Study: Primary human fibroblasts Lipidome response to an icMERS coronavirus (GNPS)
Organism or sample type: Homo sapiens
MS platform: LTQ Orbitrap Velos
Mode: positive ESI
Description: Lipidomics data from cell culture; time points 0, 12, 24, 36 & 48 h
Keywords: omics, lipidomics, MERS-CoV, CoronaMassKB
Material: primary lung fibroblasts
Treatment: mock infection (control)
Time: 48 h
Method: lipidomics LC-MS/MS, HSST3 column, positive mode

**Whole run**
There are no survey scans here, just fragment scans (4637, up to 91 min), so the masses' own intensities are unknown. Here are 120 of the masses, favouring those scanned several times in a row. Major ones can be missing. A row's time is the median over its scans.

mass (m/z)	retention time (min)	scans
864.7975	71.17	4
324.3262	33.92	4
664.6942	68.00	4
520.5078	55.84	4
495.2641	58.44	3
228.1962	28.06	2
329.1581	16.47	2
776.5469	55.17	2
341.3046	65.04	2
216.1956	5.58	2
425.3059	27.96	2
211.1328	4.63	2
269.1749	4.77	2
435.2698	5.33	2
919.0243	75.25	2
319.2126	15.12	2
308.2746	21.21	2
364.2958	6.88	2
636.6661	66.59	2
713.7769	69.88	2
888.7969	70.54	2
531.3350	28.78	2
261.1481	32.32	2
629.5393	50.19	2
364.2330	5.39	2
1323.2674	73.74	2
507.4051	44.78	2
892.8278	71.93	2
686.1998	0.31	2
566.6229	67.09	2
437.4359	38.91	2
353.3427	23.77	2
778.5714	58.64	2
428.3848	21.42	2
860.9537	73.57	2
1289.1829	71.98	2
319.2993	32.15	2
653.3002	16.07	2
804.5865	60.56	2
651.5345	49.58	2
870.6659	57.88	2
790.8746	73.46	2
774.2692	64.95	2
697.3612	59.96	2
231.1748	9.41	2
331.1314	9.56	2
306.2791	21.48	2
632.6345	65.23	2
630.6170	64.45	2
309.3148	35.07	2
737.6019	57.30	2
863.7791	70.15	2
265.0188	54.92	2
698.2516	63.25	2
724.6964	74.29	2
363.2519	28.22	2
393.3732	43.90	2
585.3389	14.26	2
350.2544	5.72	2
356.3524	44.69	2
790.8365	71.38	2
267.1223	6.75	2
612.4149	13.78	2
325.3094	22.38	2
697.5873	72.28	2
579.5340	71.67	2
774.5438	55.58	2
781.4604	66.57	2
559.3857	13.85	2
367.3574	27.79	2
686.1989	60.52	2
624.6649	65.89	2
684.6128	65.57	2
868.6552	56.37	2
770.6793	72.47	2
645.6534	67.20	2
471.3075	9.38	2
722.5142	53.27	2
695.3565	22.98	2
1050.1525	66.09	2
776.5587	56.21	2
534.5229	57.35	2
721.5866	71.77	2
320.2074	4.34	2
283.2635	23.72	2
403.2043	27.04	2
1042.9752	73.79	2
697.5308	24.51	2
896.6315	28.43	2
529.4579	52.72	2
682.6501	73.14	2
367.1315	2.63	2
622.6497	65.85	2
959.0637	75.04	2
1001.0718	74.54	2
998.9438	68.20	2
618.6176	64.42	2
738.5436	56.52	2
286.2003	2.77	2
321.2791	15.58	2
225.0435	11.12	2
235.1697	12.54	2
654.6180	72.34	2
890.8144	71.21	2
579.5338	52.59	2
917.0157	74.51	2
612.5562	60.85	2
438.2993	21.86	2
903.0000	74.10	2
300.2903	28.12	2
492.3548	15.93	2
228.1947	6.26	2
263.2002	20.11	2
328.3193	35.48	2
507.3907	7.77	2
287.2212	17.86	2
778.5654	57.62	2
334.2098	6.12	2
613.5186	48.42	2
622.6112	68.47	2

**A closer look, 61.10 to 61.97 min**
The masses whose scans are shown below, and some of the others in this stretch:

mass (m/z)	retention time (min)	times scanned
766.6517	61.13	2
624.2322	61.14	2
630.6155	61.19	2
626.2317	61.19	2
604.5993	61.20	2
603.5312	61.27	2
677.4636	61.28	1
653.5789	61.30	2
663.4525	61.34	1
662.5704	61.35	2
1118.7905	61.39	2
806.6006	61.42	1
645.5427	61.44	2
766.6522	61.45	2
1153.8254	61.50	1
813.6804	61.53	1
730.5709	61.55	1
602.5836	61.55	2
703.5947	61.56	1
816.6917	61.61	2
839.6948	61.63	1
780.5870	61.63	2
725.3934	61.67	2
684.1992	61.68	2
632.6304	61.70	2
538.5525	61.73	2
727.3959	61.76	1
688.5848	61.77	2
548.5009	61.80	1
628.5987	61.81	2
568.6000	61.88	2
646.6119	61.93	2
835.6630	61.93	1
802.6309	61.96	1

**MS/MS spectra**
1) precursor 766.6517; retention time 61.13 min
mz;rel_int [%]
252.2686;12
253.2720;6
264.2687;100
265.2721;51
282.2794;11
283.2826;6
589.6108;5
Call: C46H88NO7+; most likely C46H89NO8 as [M+H-H2O]+. No structure assigned.
Peak formulas, by exact mass:
282.2794 C18H36NO+
264.2687 C18H34N+
252.2686 C17H34N+

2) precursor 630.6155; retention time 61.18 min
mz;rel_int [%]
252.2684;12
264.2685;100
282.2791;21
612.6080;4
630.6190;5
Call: [M+H-H2O]+ of Cer 18:1;O2/24:1, C42H81NO3 (rule-based lipid annotation).
Peak formulas, by exact mass:
630.6190 precursor
612.6080 C42H78NO+
282.2791 C18H36NO+
264.2685 C18H34N+
252.2684 C17H34N+

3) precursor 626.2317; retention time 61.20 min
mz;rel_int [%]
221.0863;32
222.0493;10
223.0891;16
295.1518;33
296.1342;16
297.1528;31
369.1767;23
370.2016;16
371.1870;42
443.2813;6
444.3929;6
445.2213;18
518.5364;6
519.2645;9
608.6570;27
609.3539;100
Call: Reads as siloxane background ion. This scan alone may not settle the call.

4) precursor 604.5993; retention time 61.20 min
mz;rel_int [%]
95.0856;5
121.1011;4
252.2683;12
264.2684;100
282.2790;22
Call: ceramide; Cer 18:1;O2/22:0; C40H79NO3; [M+H-H2O]+.
Peak formulas, by exact mass:
282.2790 C18H36NO+
264.2684 C18H34N+
252.2683 C17H34N+
121.1011 C9H13+
95.0856 C7H11+

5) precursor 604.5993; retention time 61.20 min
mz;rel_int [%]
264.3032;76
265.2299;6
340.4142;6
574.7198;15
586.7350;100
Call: Ion formula C40H78NO2+; adduct and structure open. This scan alone may not settle the call. Some main peaks are unassigned, so the spectrum may be mixed.

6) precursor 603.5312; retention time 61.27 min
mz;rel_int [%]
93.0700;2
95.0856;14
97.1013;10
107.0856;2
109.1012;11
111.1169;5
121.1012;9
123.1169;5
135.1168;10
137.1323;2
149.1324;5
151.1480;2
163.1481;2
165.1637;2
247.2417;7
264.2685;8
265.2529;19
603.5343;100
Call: C39H71O4+; most likely C39H72O5 as [M+H-H2O]+. No structure assigned.
Peak formulas, by exact mass:
603.5343 precursor
265.2529 C18H33O+
247.2417 C18H31+
165.1637 C12H21+
163.1481 C12H19+
151.1480 C11H19+
149.1324 C11H17+
137.1323 C10H17+
135.1168 C10H15+
123.1169 C9H15+
121.1012 C9H13+
111.1169 C8H15+
109.1012 C8H13+
107.0856 C8H11+
97.1013 C7H13+
95.0856 C7H11+
93.0700 C7H9+

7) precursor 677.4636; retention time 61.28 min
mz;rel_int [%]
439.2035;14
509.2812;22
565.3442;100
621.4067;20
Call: Best ion formula, uncertain: C43H66O4P+.
Peak formulas, by exact mass:
621.4067 C39H58O4P+
565.3442 C35H50O4P+
509.2812 C31H42O4P+
439.2035 C26H32O4P+

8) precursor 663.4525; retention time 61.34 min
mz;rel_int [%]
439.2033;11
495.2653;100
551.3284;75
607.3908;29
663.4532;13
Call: Likely Tris(2,4-di-tert-butylphenyl)phosphate, CC(C)(C)c1ccc(OP(=O)(Oc2ccc(C(C)(C)C)cc2C(C)(C)C)Oc2ccc(C(C)(C)C)cc2C(C)(C)C)c(C(C)(C)C)c1 or a close isomer (C42H63O4P, [M+H]+). Class: Organic phosphoric acids and derivatives.
Peak formulas, by exact mass:
663.4532 precursor
607.3908 C38H56O4P+
551.3284 C34H48O4P+
495.2653 C30H40O4P+
439.2033 C26H32O4P+
Structure candidates for C42H63O4P [M+H]+, most likely first:
Tris(2,4-di-tert-butylphenyl)phosphate, CC(C)(C)c1ccc(OP(=O)(Oc2ccc(C(C)(C)C)cc2C(C)(C)C)Oc2ccc(C(C)(C)C)cc2C(C)(C)C)c(C(C)(C)C)c1, p=40%
tris(3,5-ditert-butylphenyl) phosphate, CC(C)(C)c1cc(OP(=O)(Oc2cc(C(C)(C)C)cc(C(C)(C)C)c2)Oc2cc(C(C)(C)C)cc(C(C)(C)C)c2)cc(C(C)(C)C)c1, p=4%
not listed, p=56%

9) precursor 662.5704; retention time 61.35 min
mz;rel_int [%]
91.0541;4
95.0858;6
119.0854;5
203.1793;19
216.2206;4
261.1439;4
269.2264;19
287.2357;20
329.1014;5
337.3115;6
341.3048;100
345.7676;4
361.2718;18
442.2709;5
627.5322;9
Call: Fragments are those of a diacylglycerol. Mass fits DG 18:0_20:4, C41H72O5, as [M+NH4]+. Chain lengths come from the fragments; sn-positions and double-bond positions are open.
Peak formulas, by exact mass:
627.5322 C41H71O4+
361.2718 C23H37O3+
341.3048 C21H41O3+
337.3115 C22H41O2+
287.2357 C20H31O+
269.2264 C20H29+
203.1793 C15H23+
119.0854 C9H11+
95.0858 C7H11+
91.0541 C7H7+

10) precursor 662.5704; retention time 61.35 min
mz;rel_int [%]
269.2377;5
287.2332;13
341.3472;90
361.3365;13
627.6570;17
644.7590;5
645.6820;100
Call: Ion formula C41H76NO5+; adduct and structure open. This scan alone may not settle the call. Some main peaks are unassigned, so the spectrum may be mixed.

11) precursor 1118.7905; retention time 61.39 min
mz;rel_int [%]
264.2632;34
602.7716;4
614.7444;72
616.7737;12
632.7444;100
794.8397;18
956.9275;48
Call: Best ion formula, uncertain: C60H112NO17+. This scan alone may not settle the call. Some main peaks are unassigned, so the spectrum may be mixed.

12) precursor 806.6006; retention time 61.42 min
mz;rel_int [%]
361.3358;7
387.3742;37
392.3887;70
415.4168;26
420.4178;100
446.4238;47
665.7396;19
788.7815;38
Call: Best ion formula, uncertain: C47H85NO7P+. This scan alone may not settle the call.
Peak formulas, by exact mass:
446.4238 C26H56NO4+
420.4178 C28H54NO+
415.4168 C26H55O3+
392.3887 C26H50NO+

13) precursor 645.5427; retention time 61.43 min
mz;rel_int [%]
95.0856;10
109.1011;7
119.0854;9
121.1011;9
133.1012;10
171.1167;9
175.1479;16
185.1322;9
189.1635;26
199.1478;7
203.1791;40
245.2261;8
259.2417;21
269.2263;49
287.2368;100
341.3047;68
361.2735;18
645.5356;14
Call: C41H73O5+; most likely C41H72O5 as [M+H]+. No structure assigned.
Peak formulas, by exact mass:
361.2735 C23H37O3+
341.3047 C21H41O3+
287.2368 C20H31O+
269.2263 C20H29+
259.2417 C19H31+
245.2261 C18H29+
203.1791 C15H23+
199.1478 C15H19+
189.1635 C14H21+
185.1322 C14H17+
175.1479 C13H19+
171.1167 C13H15+
133.1012 C10H13+
121.1011 C9H13+
119.0854 C9H11+
109.1011 C8H13+
95.0856 C7H11+

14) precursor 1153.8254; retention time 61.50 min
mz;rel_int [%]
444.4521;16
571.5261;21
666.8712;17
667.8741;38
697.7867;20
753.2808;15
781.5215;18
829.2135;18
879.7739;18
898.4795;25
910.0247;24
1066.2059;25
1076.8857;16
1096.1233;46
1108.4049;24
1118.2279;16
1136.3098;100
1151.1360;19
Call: Best ion formula, uncertain: C60H117N2O18+. Another ion of the same compound would help confirm this. Some main peaks are unassigned, so the spectrum may be mixed.

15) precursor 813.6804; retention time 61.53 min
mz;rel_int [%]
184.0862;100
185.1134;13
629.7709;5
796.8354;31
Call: Probably SM 42:2;O2, C47H93N2O6P, as [M+H]+. This scan alone may not settle the call.

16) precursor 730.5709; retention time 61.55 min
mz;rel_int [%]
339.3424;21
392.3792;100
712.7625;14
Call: Best ion formula, uncertain: C41H81NO7P+. This scan alone may not settle the call. Some main peaks are unassigned, so the spectrum may be mixed.

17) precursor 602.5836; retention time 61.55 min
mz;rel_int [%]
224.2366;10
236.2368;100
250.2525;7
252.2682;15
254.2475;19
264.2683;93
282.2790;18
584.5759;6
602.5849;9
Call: Level 3: Cer 40:2;O2 | C40H77NO3 | [M+H-H2O]+. Sum composition; the individual chains are not resolved.
Peak formulas, by exact mass:
602.5849 precursor
584.5759 C40H74NO+
282.2790 C18H36NO+
264.2683 C18H34N+
254.2475 C16H32NO+
252.2682 C17H34N+
250.2525 C17H32N+
236.2368 C16H30N+
224.2366 C15H30N+

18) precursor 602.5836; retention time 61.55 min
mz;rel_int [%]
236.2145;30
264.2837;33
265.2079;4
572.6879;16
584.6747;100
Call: Ion formula C40H76NO2+; adduct and structure open. This scan alone may not settle the call. Some main peaks are unassigned, so the spectrum may be mixed.

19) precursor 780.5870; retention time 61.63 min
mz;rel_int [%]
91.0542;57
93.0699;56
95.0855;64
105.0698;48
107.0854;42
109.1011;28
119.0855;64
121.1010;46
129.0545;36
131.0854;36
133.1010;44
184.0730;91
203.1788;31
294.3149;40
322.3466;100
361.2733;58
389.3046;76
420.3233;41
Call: Ion formula C45H83NO7P+; adduct and structure open.
Peak formulas, by exact mass:
389.3046 C25H41O3+
361.2733 C23H37O3+
322.3466 C22H44N+
294.3149 C20H40N+
203.1788 C15H23+
184.0730 C5H15NO4P+
133.1010 C10H13+
131.0854 C10H11+
129.0545 C6H9O3+
121.1010 C9H13+
119.0855 C9H11+
109.1011 C8H13+
107.0854 C8H11+
105.0698 C8H9+
95.0855 C7H11+
93.0699 C7H9+
91.0542 C7H7+

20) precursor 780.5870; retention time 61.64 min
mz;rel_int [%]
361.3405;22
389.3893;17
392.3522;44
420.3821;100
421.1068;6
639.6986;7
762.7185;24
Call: Ion formula C45H83NO7P+; adduct and structure open. Class: Glycerophospholipids. This scan alone may not settle the call.
Peak formulas, by exact mass:
420.3821 C27H50NO2+
392.3522 C25H46NO2+

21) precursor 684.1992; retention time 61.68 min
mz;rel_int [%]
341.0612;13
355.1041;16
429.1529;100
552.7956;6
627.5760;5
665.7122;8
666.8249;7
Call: Reads as siloxane background ion. This scan alone may not settle the call.

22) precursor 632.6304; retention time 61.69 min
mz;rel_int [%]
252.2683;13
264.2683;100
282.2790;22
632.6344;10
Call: [M+H-H2O]+ of Cer 18:1;O2/24:0, C42H83NO3 (rule-based lipid annotation). Double-bond positions are not determined.
Peak formulas, by exact mass:
632.6344 precursor
282.2790 C18H36NO+
264.2683 C18H34N+
252.2683 C17H34N+

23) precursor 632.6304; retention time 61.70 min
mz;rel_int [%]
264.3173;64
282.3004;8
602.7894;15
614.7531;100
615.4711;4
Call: Ion formula C42H82NO2+; adduct and structure open. This scan alone may not settle the call. Some main peaks are unassigned, so the spectrum may be mixed.

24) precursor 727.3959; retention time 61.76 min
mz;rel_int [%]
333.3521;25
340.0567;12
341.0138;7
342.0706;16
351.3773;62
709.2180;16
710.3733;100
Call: Ranked ion formulas (unconfirmed): C31H59N4O15+, score 0.40; C43H55N2O8+, score 0.15; C36H59N2O13+, score 0.11. Mass differences fit NH3 to 710.3733.

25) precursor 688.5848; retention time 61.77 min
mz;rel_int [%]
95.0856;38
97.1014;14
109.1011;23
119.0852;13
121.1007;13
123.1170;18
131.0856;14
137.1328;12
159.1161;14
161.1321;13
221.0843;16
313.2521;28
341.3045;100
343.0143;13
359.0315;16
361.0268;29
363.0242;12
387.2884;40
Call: C43H78NO5+; most likely C43H74O5 as [M+NH4]+. No structure assigned.
Peak formulas, by exact mass:
387.2884 C25H39O3+
341.3045 C21H41O3+
313.2521 C22H33O+
161.1321 C12H17+
159.1161 C12H15+
137.1328 C10H17+
131.0856 C10H11+
123.1170 C9H15+
121.1007 C9H13+
119.0852 C9H11+
109.1011 C8H13+
97.1014 C7H13+
95.0856 C7H11+

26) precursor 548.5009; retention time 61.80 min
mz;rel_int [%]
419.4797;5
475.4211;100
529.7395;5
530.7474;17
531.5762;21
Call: Best ion formula, uncertain: C35H66NO3+. This scan alone may not settle the call. Some main peaks are unassigned, so the spectrum may be mixed.

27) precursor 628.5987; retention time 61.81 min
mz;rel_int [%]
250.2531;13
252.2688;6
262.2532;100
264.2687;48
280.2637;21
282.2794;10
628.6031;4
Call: [M+H-H2O]+ of Cer 42:3;O2, C42H79NO3 (rule-based lipid annotation).
Peak formulas, by exact mass:
628.6031 precursor
282.2794 C18H36NO+
280.2637 C18H34NO+
264.2687 C18H34N+
262.2532 C18H32N+
252.2688 C17H34N+
250.2531 C17H32N+

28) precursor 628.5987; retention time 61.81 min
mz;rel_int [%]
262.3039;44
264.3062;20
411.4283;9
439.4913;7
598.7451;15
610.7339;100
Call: Ion formula C42H78NO2+; adduct and structure open. This scan alone may not settle the call. Some main peaks are unassigned, so the spectrum may be mixed.

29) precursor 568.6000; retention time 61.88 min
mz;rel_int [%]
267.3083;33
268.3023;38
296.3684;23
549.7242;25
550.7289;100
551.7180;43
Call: Best ion formula, uncertain: C37H78NO2+. This scan alone may not settle the call.

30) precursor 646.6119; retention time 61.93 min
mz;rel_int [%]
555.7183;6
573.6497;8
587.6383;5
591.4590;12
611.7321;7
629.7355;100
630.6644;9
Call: Best ion formula, uncertain: C42H80NO3+. This scan alone may not settle the call. Some main peaks are unassigned, so the spectrum may be mixed.

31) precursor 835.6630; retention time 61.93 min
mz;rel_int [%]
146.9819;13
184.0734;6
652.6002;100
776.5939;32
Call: Probably SM 42:2;O2, C47H93N2O6P, as [M+Na]+. This scan alone may not settle the call.
Peak formulas, by exact mass:
776.5939 C44H84NNaO6P+

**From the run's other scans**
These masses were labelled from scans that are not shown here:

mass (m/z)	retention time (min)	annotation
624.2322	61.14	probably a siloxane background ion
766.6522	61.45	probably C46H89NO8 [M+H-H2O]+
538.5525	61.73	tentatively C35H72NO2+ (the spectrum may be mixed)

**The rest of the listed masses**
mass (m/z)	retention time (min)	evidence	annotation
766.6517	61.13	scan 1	probably C46H89NO8 [M+H-H2O]+
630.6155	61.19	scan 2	Cer 18:1;O2/24:1, C42H81NO3 [M+H-H2O]+
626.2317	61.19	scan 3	probably a siloxane background ion
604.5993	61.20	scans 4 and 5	Cer 18:1;O2/22:0, C40H79NO3 [M+H-H2O]+
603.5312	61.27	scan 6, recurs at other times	probably C39H72O5 [M+H-H2O]+ (perhaps background, or a peak's tail)
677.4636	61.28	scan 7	tentatively C43H66O4P+
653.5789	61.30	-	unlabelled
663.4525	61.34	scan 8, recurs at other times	likely Tris(2,4-di-tert-butylphenyl)phosphate or an isomer, C42H63O4P [M+H]+, usually a lab contaminant (perhaps background, or a peak's tail)
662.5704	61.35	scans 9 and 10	DG 18:0_20:4, C41H72O5 [M+NH4]+
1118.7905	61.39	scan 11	tentatively C60H112NO17+ (the spectrum may be mixed)
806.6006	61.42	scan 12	tentatively C47H85NO7P+
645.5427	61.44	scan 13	probably C41H72O5 [M+H]+
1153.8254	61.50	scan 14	tentatively C60H117N2O18+ (the spectrum may be mixed)
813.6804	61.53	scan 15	likely SM 42:2;O2, C47H93N2O6P [M+H]+
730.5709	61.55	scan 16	tentatively C41H81NO7P+ (the spectrum may be mixed)
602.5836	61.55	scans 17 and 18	Cer 40:2;O2, C40H77NO3 [M+H-H2O]+
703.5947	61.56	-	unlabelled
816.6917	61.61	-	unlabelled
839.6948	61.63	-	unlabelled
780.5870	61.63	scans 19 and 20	C45H83NO7P+
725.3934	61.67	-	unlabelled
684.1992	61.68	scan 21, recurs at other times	probably a siloxane background ion (perhaps background, or a peak's tail)
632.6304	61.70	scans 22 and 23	Cer 18:1;O2/24:0, C42H83NO3 [M+H-H2O]+
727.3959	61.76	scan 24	unlabelled
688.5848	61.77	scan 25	probably C43H74O5 [M+NH4]+
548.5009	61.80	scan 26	tentatively C35H66NO3+ (the spectrum may be mixed)
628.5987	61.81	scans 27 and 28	Cer 42:3;O2, C42H79NO3 [M+H-H2O]+
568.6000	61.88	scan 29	tentatively C37H78NO2+
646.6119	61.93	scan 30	tentatively C42H80NO3+ (the spectrum may be mixed)
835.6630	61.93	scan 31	likely SM 42:2;O2, C47H93N2O6P [M+Na]+
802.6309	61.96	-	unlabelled